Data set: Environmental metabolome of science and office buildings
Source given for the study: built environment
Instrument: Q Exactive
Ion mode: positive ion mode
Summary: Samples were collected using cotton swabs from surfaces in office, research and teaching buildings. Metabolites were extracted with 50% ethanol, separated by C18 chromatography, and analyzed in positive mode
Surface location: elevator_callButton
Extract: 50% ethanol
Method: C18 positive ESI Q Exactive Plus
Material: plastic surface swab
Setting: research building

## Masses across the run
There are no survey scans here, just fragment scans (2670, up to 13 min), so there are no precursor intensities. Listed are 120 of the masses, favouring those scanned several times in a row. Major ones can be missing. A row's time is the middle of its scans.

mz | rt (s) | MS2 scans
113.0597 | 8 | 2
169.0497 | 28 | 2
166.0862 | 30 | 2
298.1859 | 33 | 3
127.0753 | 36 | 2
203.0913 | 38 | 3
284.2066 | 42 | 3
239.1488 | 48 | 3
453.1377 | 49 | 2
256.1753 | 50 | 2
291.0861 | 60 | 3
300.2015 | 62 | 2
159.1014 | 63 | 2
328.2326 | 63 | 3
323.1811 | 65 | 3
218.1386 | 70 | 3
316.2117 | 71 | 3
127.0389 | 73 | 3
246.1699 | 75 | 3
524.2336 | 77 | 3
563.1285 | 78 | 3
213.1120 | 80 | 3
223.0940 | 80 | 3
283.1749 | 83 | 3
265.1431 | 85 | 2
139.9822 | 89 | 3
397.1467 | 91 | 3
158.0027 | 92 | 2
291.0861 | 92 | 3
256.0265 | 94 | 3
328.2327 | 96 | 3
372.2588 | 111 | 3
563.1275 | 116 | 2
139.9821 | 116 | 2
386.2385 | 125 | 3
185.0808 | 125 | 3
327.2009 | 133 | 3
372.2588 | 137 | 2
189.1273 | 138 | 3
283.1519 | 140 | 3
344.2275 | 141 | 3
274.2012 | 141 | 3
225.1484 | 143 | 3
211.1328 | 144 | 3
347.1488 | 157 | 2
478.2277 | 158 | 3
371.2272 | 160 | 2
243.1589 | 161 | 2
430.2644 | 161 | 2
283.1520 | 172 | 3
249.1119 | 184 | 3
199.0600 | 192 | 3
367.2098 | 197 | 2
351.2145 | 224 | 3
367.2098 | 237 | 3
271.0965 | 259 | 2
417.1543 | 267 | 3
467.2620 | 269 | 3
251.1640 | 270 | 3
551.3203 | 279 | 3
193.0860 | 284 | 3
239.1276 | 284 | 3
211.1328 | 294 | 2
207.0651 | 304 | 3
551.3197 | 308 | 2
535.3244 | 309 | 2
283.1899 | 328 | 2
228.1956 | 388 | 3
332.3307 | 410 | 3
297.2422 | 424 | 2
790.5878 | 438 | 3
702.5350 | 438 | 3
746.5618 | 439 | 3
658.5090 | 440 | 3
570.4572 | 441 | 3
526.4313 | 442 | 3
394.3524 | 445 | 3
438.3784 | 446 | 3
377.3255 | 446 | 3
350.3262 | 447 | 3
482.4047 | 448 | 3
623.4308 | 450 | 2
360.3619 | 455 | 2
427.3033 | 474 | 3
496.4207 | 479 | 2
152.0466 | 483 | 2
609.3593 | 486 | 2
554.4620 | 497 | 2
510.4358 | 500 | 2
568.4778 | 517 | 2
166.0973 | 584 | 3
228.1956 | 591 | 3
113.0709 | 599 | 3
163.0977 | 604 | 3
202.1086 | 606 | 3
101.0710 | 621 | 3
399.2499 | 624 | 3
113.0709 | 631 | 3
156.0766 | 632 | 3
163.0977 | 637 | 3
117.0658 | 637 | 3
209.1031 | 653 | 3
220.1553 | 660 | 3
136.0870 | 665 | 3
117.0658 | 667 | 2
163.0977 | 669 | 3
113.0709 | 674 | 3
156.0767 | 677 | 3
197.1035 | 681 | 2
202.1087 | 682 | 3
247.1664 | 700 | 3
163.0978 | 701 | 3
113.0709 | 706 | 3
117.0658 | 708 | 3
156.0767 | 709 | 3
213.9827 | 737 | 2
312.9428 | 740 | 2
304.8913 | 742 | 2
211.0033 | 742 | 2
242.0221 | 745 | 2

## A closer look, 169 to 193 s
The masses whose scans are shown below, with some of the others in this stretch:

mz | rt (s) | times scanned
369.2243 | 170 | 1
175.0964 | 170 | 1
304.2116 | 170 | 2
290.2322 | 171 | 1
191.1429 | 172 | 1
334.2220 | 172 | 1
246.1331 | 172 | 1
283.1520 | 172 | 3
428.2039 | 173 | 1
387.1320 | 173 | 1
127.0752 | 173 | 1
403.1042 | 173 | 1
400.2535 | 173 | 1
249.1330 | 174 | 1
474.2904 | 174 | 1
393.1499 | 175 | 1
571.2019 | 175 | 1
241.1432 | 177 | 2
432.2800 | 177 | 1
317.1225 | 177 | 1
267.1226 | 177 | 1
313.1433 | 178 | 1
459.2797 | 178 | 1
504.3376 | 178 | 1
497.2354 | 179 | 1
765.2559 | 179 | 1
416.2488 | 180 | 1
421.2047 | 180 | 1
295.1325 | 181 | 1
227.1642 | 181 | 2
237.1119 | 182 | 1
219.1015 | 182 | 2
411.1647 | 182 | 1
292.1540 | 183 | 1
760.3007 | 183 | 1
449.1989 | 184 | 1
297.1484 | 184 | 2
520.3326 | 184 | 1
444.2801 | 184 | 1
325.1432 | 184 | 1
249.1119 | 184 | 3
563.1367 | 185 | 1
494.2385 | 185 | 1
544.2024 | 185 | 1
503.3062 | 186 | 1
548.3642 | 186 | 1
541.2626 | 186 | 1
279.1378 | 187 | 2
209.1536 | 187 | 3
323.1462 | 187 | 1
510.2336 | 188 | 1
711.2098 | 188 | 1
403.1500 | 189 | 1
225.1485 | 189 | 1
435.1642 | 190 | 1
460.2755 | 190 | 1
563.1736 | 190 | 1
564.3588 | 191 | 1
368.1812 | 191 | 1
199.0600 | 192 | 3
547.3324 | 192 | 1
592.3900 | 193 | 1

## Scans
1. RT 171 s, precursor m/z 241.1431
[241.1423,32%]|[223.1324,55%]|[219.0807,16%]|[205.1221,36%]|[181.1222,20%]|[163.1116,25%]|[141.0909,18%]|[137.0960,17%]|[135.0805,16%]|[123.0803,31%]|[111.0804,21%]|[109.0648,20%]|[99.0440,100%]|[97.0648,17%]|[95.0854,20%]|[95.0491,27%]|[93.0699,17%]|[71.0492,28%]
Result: Fragments: 223.1324 C13H19O3+, 205.1221 C13H17O2+, 123.0803 C8H11O+, 99.0440 C5H7O2+, 95.0491 C6H7O+, 71.0492 C4H7O+. The ion is C13H21O4+. Estimated probability 0.99.
Structure candidates for C13H20O4 [M+H]+, most likely first: 10% tridecane-2,5,8,11-tetrone, CCC(=O)CCC(=O)CCC(=O)CCC(C)=O; 6% tridecane-2,5,8,12-tetrone, CC(=O)CCCC(=O)CCC(=O)CCC(C)=O; 6% tridecane-2,5,9,12-tetrone, CC(=O)CCC(=O)CCCC(=O)CCC(C)=O; 78% other

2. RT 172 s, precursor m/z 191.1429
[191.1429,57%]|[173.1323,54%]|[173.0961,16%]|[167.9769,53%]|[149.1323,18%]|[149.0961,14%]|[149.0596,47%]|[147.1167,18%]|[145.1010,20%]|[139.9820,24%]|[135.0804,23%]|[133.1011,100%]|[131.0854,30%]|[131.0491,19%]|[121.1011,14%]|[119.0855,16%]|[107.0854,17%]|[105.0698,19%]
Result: Fragments: 173.1323 C13H17+, 135.0804 C9H11O+, 133.1011 C10H13+, 131.0854 C10H11+. The ion is C13H19O+. Estimated probability 1.00.

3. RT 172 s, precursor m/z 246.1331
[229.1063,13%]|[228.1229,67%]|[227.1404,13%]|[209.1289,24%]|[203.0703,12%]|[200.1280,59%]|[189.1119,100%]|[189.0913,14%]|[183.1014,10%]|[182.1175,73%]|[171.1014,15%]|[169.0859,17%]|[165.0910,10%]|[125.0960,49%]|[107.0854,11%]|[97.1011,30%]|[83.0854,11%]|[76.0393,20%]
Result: Assigned product ions: 228.1229 C11H18NO4+, 189.1119 C9H17O4+, 182.1175 C10H16NO2+. The ion is C11H20NO5+. Estimated probability 1.00. Likely class: Carboxylic acids and derivatives.

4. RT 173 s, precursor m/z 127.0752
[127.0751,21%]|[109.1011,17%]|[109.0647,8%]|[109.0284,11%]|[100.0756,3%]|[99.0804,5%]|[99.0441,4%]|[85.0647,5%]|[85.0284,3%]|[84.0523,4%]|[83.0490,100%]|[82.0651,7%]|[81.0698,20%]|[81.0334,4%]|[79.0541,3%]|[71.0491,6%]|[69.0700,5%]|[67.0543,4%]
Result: Peaks explained: 109.0647 C7H9O+, 83.0490 C5H7O+, 81.0698 C6H9+, 71.0491 C4H7O+. The ion is C7H11O2+. Estimated probability 1.00.

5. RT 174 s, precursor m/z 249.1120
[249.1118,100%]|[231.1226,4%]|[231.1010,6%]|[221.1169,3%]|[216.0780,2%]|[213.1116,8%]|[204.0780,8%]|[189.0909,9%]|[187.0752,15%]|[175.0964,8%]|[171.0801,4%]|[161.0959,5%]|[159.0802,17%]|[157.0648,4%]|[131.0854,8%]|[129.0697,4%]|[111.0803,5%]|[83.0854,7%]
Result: Assigned product ions: 187.0752 C12H11O2+, 159.0802 C11H11O+. The ion is C14H17O4+. Estimated probability 1.00.

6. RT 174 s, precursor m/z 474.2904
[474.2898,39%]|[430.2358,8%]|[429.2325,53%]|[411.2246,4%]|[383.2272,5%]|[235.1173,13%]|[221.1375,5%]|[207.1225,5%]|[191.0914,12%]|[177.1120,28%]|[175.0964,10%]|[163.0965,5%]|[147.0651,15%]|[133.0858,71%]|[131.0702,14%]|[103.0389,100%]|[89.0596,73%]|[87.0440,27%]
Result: Fragment formulas: 133.0858 C6H13O3+, 103.0389 C4H7O3+, 89.0596 C4H9O2+. C20H44NO11+; most likely C20H40O11 as [M+NH4]+. No structure assigned. Estimated probability 0.97.
Structure candidates for C20H40O11 [M+NH4]+, most likely first: 19% CCOC(=O)COCCOCCOCCOCCOCCOCCOCCOCCO (in silico); 81% other

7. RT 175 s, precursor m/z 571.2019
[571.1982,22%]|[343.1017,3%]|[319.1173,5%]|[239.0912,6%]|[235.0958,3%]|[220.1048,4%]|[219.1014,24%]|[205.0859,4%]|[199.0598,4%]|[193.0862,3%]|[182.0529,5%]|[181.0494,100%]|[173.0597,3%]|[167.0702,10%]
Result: C26H35O14+; most likely C26H34O14 as [M+H]+. No structure assigned. Estimated probability 0.87.

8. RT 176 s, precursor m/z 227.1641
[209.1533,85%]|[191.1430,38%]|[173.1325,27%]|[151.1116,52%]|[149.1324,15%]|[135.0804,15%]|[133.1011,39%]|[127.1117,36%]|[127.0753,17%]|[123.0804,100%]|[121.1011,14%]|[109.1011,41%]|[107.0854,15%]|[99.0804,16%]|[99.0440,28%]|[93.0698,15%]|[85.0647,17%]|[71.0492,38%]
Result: Peaks explained: 209.1533 C13H21O2+, 151.1116 C10H15O+, 123.0804 C8H11O+, 109.1011 C8H13+. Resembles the [M+H]+ spectrum of 7-methylidene-10-oxo-4-propan-2-ylundec-5-enoic acid (C=C(C=CC(CCC(=O)O)C(C)C)CCC(C)=O, m/z 253.1798); the precursor differs by -C2H2. 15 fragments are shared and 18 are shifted. Likely C13H22O3, observed as [M+H]+. The link is tentative.

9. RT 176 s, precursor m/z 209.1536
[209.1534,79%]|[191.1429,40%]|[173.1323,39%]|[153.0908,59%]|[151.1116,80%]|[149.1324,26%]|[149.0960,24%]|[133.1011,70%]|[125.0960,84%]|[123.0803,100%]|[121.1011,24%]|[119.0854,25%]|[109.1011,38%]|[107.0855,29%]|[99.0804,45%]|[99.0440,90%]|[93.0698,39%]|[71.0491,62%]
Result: Assigned ions: 125.0960 C8H13O+, 123.0803 C8H11O+, 99.0440 C5H7O2+. The ion is C13H21O2+. Estimated probability 1.00.

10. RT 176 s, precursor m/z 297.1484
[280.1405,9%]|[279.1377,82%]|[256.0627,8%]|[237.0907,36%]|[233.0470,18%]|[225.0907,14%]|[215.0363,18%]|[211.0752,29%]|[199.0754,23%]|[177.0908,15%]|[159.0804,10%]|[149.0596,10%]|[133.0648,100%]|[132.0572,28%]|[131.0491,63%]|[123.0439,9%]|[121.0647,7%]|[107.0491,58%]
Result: Assigned ions: 279.1377 C19H19O2+, 133.0648 C9H9O+, 131.0491 C9H7O+, 107.0491 C7H7O+. The ion is C19H21O3+. Estimated probability 1.00.

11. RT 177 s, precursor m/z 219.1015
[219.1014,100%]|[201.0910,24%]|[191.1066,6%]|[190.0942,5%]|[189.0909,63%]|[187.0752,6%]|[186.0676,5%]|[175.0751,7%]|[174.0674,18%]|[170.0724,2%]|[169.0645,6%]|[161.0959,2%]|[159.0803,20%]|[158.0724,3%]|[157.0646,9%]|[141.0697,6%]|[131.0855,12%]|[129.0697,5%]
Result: Assigned ions: 201.0910 C13H13O2+, 189.0909 C12H13O2+, 159.0803 C11H11O+. The ion is C13H15O3+. Estimated probability 1.00.

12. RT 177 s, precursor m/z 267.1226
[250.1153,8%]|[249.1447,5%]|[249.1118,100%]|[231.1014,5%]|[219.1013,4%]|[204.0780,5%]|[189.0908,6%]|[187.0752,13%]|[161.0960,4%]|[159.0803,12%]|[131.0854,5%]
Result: Fragment formulas: 249.1118 C14H17O4+, 187.0752 C12H11O2+. C14H19O5+; most likely C14H18O5 as [M+H]+. No structure assigned. Estimated probability 0.95.

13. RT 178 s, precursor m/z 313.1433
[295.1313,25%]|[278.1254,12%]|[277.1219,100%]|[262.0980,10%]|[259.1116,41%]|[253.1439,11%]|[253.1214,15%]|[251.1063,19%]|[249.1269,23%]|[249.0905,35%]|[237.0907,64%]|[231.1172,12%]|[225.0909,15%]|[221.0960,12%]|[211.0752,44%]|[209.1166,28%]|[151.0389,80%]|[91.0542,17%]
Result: Assigned product ions: 277.1219 C19H17O2+, 259.1116 C19H15O+, 249.0905 C17H13O2+, 237.0907 C16H13O2+, 211.0752 C14H11O2+, 151.0389 C8H7O3+. The ion is C19H21O4+. Estimated probability 1.00.

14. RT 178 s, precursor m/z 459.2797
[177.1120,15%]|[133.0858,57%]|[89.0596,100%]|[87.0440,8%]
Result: Assigned product ions: 177.1120 C8H17O4+, 133.0858 C6H13O3+, 89.0596 C4H9O2+. Formula C20H42O11, ion [M+H]+. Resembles decaethylene glycol (OCCOCCOCCOCCOCCOCCOCCOCCOCCOCCO) but not peak for peak; possibly an isomer.

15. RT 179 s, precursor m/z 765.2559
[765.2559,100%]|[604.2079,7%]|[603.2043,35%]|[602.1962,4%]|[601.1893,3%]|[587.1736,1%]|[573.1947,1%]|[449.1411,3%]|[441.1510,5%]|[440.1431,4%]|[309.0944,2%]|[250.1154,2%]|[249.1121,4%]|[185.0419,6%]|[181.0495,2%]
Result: Neutral losses: C6H10O5 (an anhydrohexose) to 603.2043. Neutral formula C34H46O18 ([M+Na]+); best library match Eleutheroside E, SMILES COc1cc(C2OCC3C(c4cc(OC)c(OC5OC(CO)C(O)C(O)C5O)c(OC)c4)OCC23)cc(OC)c1OC1OC(CO)C(O)C(O)C1O. Regioisomers cannot be ruled out by MS2. (Lignans, neolignans and related compounds > Lignan glycosides)

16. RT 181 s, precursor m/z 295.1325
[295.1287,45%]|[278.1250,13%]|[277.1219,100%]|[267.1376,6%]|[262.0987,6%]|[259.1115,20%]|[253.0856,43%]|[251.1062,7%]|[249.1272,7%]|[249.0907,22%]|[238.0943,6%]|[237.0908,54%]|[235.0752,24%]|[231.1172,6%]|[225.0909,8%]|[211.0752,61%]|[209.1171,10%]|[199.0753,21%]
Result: Peaks explained: 277.1219 C19H17O2+, 253.0856 C16H13O3+, 237.0908 C16H13O2+, 211.0752 C14H11O2+. The ion is C19H19O3+. Estimated probability 1.00.

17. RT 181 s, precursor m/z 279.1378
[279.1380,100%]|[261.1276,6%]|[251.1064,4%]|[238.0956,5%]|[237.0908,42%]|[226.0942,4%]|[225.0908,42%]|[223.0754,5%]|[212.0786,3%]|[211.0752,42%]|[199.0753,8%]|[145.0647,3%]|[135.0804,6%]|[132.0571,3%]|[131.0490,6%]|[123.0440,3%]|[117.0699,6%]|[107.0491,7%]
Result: The ion is C19H19O2+. Estimated probability 0.99.

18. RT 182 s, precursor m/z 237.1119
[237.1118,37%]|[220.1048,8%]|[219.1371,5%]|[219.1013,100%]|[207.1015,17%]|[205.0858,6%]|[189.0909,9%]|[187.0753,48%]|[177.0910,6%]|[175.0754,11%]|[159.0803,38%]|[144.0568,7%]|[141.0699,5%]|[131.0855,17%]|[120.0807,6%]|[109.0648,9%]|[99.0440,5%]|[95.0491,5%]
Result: Fragment formulas: 219.1013 C13H15O3+, 187.0753 C12H11O2+, 159.0803 C11H11O+, 131.0855 C10H11+. C13H17O4+; most likely C13H16O4 as [M+H]+. No structure assigned. Estimated probability 0.86.
Structure candidates for C13H16O4 [M+H]+, most likely first: 32% COc1cc(C2OCC3COCC32)ccc1O; 11% COc1cc(C23COCC2COC3)ccc1O; 57% other

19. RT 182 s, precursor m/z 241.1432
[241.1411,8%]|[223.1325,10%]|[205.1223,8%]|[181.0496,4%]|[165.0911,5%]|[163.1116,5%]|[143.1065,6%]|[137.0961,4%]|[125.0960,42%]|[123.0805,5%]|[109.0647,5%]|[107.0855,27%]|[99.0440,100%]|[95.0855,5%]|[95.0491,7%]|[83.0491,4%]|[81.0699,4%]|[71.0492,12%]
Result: Fragments: 125.0960 C8H13O+, 107.0855 C8H11+, 99.0440 C5H7O2+, 71.0492 C4H7O+. C13H21O4+; most likely C13H20O4 as [M+H]+. No structure assigned. Estimated probability 0.83.
Structure candidates for C13H20O4 [M+H]+, most likely first: 13% 6,6-dimethylundecane-2,5,7,10-tetrone, CC(=O)CCC(=O)C(C)(C)C(=O)CCC(C)=O (in silico); 8% tridecane-2,5,9,12-tetrone, CC(=O)CCC(=O)CCCC(=O)CCC(C)=O; 3% CC12CCC3(OO1)C(C)(C)CCC(=O)C3(C)O2; 76% other

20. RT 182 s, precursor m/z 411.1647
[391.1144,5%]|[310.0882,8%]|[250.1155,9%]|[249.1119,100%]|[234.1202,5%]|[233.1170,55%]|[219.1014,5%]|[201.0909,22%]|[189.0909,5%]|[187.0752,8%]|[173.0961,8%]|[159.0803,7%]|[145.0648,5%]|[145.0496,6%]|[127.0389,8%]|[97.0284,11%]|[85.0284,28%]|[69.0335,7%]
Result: Peaks explained: 249.1119 C14H17O4+, 233.1170 C14H17O3+. The ion is C20H27O9+. Estimated probability 0.95.

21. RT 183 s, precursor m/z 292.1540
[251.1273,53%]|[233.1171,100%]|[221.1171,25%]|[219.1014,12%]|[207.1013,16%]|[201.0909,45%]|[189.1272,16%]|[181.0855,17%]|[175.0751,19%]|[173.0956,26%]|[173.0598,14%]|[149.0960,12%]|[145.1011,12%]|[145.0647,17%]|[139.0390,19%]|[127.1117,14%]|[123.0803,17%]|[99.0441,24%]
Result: Assigned ions: 251.1273 C14H19O4+, 233.1171 C14H17O3+. Tentative composition C16H22NO4+. Estimated probability 0.78.

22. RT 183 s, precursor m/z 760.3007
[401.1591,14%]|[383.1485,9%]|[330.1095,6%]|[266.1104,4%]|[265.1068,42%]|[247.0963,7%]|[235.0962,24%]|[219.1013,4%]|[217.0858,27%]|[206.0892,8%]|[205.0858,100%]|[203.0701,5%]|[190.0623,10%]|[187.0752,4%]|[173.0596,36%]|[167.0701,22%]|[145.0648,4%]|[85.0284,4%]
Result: Appears at about the same time as scan 15, and the two masses fit one molecule, C34H46O18, as [M+Na]+ there and [M+NH4]+ here. Assigned product ions: 265.1068 C14H17O5+, 217.0858 C13H13O3+, 205.0858 C12H13O3+, 173.0596 C11H9O2+. Neutral formula C34H46O18 ([M+NH4]+); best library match Eleutheroside E, SMILES COc1cc(C2OCC3C(c4cc(OC)c(OC5OC(CO)C(O)C(O)C5O)c(OC)c4)OCC23)cc(OC)c1OC1OC(CO)C(O)C(O)C1O. Stereochemistry is not determined.

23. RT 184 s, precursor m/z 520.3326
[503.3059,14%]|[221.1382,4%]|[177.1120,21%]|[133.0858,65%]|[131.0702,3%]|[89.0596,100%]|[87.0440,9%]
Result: Fragment formulas: 133.0858 C6H13O3+, 89.0596 C4H9O2+. C22H46O12, seen as [M+NH4]+. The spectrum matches undecaethylene glycol, OCCOCCOCCOCCOCCOCCOCCOCCOCCOCCOCCO (MSI level 2). Class: Organic oxygen compounds / Organooxygen compounds.

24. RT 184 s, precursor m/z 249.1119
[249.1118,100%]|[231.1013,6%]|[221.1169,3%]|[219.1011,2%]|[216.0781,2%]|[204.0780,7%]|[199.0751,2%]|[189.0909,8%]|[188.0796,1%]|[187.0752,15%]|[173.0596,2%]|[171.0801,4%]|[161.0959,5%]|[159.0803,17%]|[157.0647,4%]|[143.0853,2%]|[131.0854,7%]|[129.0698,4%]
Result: Assigned product ions: 231.1013 C14H15O3+, 189.0909 C12H13O2+, 187.0752 C12H11O2+, 161.0959 C11H13O+, 159.0803 C11H11O+, 131.0854 C10H11+. The ion is C14H17O4+. Estimated probability 1.00.

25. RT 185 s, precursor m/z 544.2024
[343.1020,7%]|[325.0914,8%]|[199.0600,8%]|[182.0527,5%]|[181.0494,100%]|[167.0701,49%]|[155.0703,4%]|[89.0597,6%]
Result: C24H34NO13+; most likely C24H30O13 as [M+NH4]+. No structure assigned. Estimated probability 1.00.
Structure candidates for C24H30O13 [M+NH4]+, most likely first: 18% COc1cc(C(=O)OCC2OC(Oc3c(OC)cc(CO)cc3OC)C(O)C(O)C2O)cc(OC)c1O (in silico); 3% COc1cc(COC2OC(COC(=O)c3cc(OC)c(O)c(OC)c3)C(O)C(O)C2O)cc(OC)c1O (in silico); 79% other

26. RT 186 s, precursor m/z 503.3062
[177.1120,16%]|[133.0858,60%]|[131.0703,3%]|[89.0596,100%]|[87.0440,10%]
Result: Appears at about the same time as scan 23, and together they fit one molecule, C22H46O12, as [M+NH4]+ there and [M+H]+ here. Assigned product ions: 177.1120 C8H17O4+, 133.0858 C6H13O3+, 131.0703 C6H11O3+, 89.0596 C4H9O2+, 87.0440 C4H7O2+. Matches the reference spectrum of undecaethylene glycol. Formula C22H46O12, ion [M+H]+, structure O(CCOCCOCCOCCO)CCOCCOCCOCCOCCOCCOCCO.

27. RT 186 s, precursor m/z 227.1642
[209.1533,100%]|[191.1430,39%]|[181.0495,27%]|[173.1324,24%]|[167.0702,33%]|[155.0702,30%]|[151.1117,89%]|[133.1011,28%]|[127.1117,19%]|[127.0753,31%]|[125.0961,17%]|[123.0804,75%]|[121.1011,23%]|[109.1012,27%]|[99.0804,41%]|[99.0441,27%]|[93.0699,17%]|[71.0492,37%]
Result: Assigned product ions: 209.1533 C13H21O2+, 151.1117 C10H15O+, 123.0804 C8H11O+. The ion is C13H23O3+. Estimated probability 1.00.

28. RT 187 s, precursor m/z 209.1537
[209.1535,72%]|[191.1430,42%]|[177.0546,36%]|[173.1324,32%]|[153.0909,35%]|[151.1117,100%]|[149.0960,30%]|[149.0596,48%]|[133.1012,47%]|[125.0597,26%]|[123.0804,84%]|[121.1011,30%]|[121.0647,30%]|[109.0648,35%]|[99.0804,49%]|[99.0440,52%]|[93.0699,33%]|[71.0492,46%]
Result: Assigned product ions: 151.1117 C10H15O+, 133.1012 C10H13+, 123.0804 C8H11O+, 99.0804 C6H11O+, 99.0440 C5H7O2+, 71.0492 C4H7O+. The ion is C13H21O2+. Estimated probability 1.00.

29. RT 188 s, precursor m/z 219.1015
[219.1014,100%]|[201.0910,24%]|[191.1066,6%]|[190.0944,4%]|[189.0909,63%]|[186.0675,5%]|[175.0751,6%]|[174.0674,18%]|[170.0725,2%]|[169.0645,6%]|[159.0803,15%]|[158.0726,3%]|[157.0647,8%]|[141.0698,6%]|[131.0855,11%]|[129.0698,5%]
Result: Elutes with scan 18, and the two masses fit one molecule, C13H16O4, as [M+H]+ there and [M+H-H2O]+ here. So this ion is probably C13H15O3+.

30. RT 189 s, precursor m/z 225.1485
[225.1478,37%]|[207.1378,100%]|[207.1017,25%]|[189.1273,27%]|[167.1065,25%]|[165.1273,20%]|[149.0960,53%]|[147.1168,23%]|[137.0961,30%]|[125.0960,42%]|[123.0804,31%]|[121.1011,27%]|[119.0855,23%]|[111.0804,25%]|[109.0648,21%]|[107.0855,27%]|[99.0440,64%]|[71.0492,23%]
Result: Assigned ions: 207.1378 C13H19O2+, 149.0960 C10H13O+, 137.0961 C9H13O+, 125.0960 C8H13O+, 123.0804 C8H11O+, 99.0440 C5H7O2+. The ion is C13H21O3+. Estimated probability 1.00.

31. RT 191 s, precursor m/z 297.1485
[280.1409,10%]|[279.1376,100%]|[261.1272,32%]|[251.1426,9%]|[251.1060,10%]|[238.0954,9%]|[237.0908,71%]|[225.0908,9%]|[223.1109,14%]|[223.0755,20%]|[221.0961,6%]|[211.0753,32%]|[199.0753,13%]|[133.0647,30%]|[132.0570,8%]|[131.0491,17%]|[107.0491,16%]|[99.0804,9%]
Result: Assigned product ions: 279.1376 C19H19O2+, 261.1272 C19H17O+, 237.0908 C16H13O2+, 223.0755 C15H11O2+, 211.0753 C14H11O2+, 133.0647 C9H9O+. The ion is C19H21O3+. Estimated probability 1.00.

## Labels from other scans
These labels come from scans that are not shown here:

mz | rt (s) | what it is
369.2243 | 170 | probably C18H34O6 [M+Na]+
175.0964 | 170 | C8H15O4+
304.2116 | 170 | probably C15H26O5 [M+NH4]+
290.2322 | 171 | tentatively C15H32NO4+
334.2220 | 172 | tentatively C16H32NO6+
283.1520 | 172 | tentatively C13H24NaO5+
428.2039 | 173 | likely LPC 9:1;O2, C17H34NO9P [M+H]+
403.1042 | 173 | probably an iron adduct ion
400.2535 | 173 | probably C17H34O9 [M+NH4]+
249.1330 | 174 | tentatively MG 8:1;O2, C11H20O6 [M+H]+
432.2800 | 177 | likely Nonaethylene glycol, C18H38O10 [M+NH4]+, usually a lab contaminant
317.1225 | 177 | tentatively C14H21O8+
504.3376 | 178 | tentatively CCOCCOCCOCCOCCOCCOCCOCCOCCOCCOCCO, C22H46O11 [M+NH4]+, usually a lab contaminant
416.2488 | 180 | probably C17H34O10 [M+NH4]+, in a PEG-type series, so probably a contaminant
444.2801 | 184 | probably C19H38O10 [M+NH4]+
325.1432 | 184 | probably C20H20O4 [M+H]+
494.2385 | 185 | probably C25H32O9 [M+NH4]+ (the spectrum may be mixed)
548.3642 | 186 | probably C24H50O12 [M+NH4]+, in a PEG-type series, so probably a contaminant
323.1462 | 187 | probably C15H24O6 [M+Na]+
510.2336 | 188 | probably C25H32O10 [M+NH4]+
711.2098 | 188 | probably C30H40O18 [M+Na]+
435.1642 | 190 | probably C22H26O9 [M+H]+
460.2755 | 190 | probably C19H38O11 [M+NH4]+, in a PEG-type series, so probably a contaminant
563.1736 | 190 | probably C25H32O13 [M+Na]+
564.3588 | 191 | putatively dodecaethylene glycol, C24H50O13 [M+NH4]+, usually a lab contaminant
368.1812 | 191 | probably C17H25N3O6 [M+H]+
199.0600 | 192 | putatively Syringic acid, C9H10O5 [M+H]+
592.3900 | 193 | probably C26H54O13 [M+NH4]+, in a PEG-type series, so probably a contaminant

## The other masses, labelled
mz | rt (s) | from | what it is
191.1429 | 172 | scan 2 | C13H19O+
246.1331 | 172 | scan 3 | C11H20NO5+
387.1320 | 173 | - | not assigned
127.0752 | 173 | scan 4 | C7H11O2+
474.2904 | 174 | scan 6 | probably C20H40O11 [M+NH4]+
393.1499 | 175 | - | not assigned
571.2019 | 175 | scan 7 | probably C26H34O14 [M+H]+
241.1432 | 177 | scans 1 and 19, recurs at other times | probably C13H20O4 [M+H]+ (perhaps background, or a peak's tail)
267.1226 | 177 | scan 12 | probably C14H18O5 [M+H]+
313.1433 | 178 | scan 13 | C19H21O4+
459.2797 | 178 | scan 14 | tentatively decaethylene glycol or an isomer, C20H42O11 [M+H]+, usually a lab contaminant
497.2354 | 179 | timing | probably [M+K]+ of the molecule that gives 459.2797 (tentatively decaethylene glycol or an isomer), usually a lab contaminant
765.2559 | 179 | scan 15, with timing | probably [M+Na]+ of the molecule that gives 760.3007 (putatively Eleutheroside E or an isomer)
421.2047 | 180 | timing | probably [M+Na]+ of the molecule that gives 416.2488 (C17H34O10), in a PEG-type series, so probably a contaminant
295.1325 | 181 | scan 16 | C19H19O3+
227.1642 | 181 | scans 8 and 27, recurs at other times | probably C13H22O3 [M+H]+ (perhaps background, or a peak's tail)
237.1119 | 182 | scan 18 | probably C13H16O4 [M+H]+
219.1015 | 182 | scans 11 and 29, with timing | probably [M+H-H2O]+ of the molecule that gives 237.1119 (C13H16O4)
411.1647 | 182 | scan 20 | C20H27O9+
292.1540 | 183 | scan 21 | tentatively C16H22NO4+
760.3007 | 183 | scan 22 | putatively Eleutheroside E or an isomer, C34H46O18 [M+NH4]+
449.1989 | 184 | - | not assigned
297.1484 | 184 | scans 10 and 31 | C19H21O3+
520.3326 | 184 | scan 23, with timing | probably [M+NH4]+ of the molecule that gives 503.3062 (putatively undecaethylene glycol), usually a lab contaminant
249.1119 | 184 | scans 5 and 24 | C14H17O4+
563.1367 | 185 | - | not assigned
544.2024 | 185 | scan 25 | probably C24H30O13 [M+NH4]+
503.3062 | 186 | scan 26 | putatively undecaethylene glycol, C22H46O12 [M+H]+, usually a lab contaminant
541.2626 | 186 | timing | probably [M+K]+ of the molecule that gives 503.3062 (putatively undecaethylene glycol), usually a lab contaminant
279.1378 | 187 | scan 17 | C19H19O2+
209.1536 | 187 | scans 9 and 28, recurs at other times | C13H21O2+ (perhaps background, or a peak's tail)
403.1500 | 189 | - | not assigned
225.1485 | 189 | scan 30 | C13H21O3+
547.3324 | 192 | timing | probably [M+H]+ of the molecule that gives 564.3588 (putatively dodecaethylene glycol), usually a lab contaminant

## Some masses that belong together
- At 178 s, 2 masses probably come from one molecule, tentatively decaethylene glycol or an isomer (C20H42O11), usually a lab contaminant: 459.2797 [M+H]+ and 497.2354 [M+K]+.
- At 180 s, 2 masses probably come from one molecule, C17H34O10, in a PEG-type series, so probably a contaminant: 416.2488 [M+NH4]+ and 421.2047 [M+Na]+.
- At 182 s, 2 masses probably come from one molecule, C13H16O4: 237.1119 [M+H]+ and 219.1015 [M+H-H2O]+.
- At 183 s, 2 masses probably come from one molecule, putatively Eleutheroside E or an isomer (C34H46O18): 760.3007 [M+NH4]+ and 765.2559 [M+Na]+.
- At 186 s, 3 masses probably come from one molecule, putatively undecaethylene glycol (C22H46O12), usually a lab contaminant: 503.3062 [M+H]+, 520.3326 [M+NH4]+ and 541.2626 [M+K]+.
- At 191 s, 2 masses probably come from one molecule, putatively dodecaethylene glycol (C24H50O13), usually a lab contaminant: 564.3588 [M+NH4]+ and 547.3324 [M+H]+.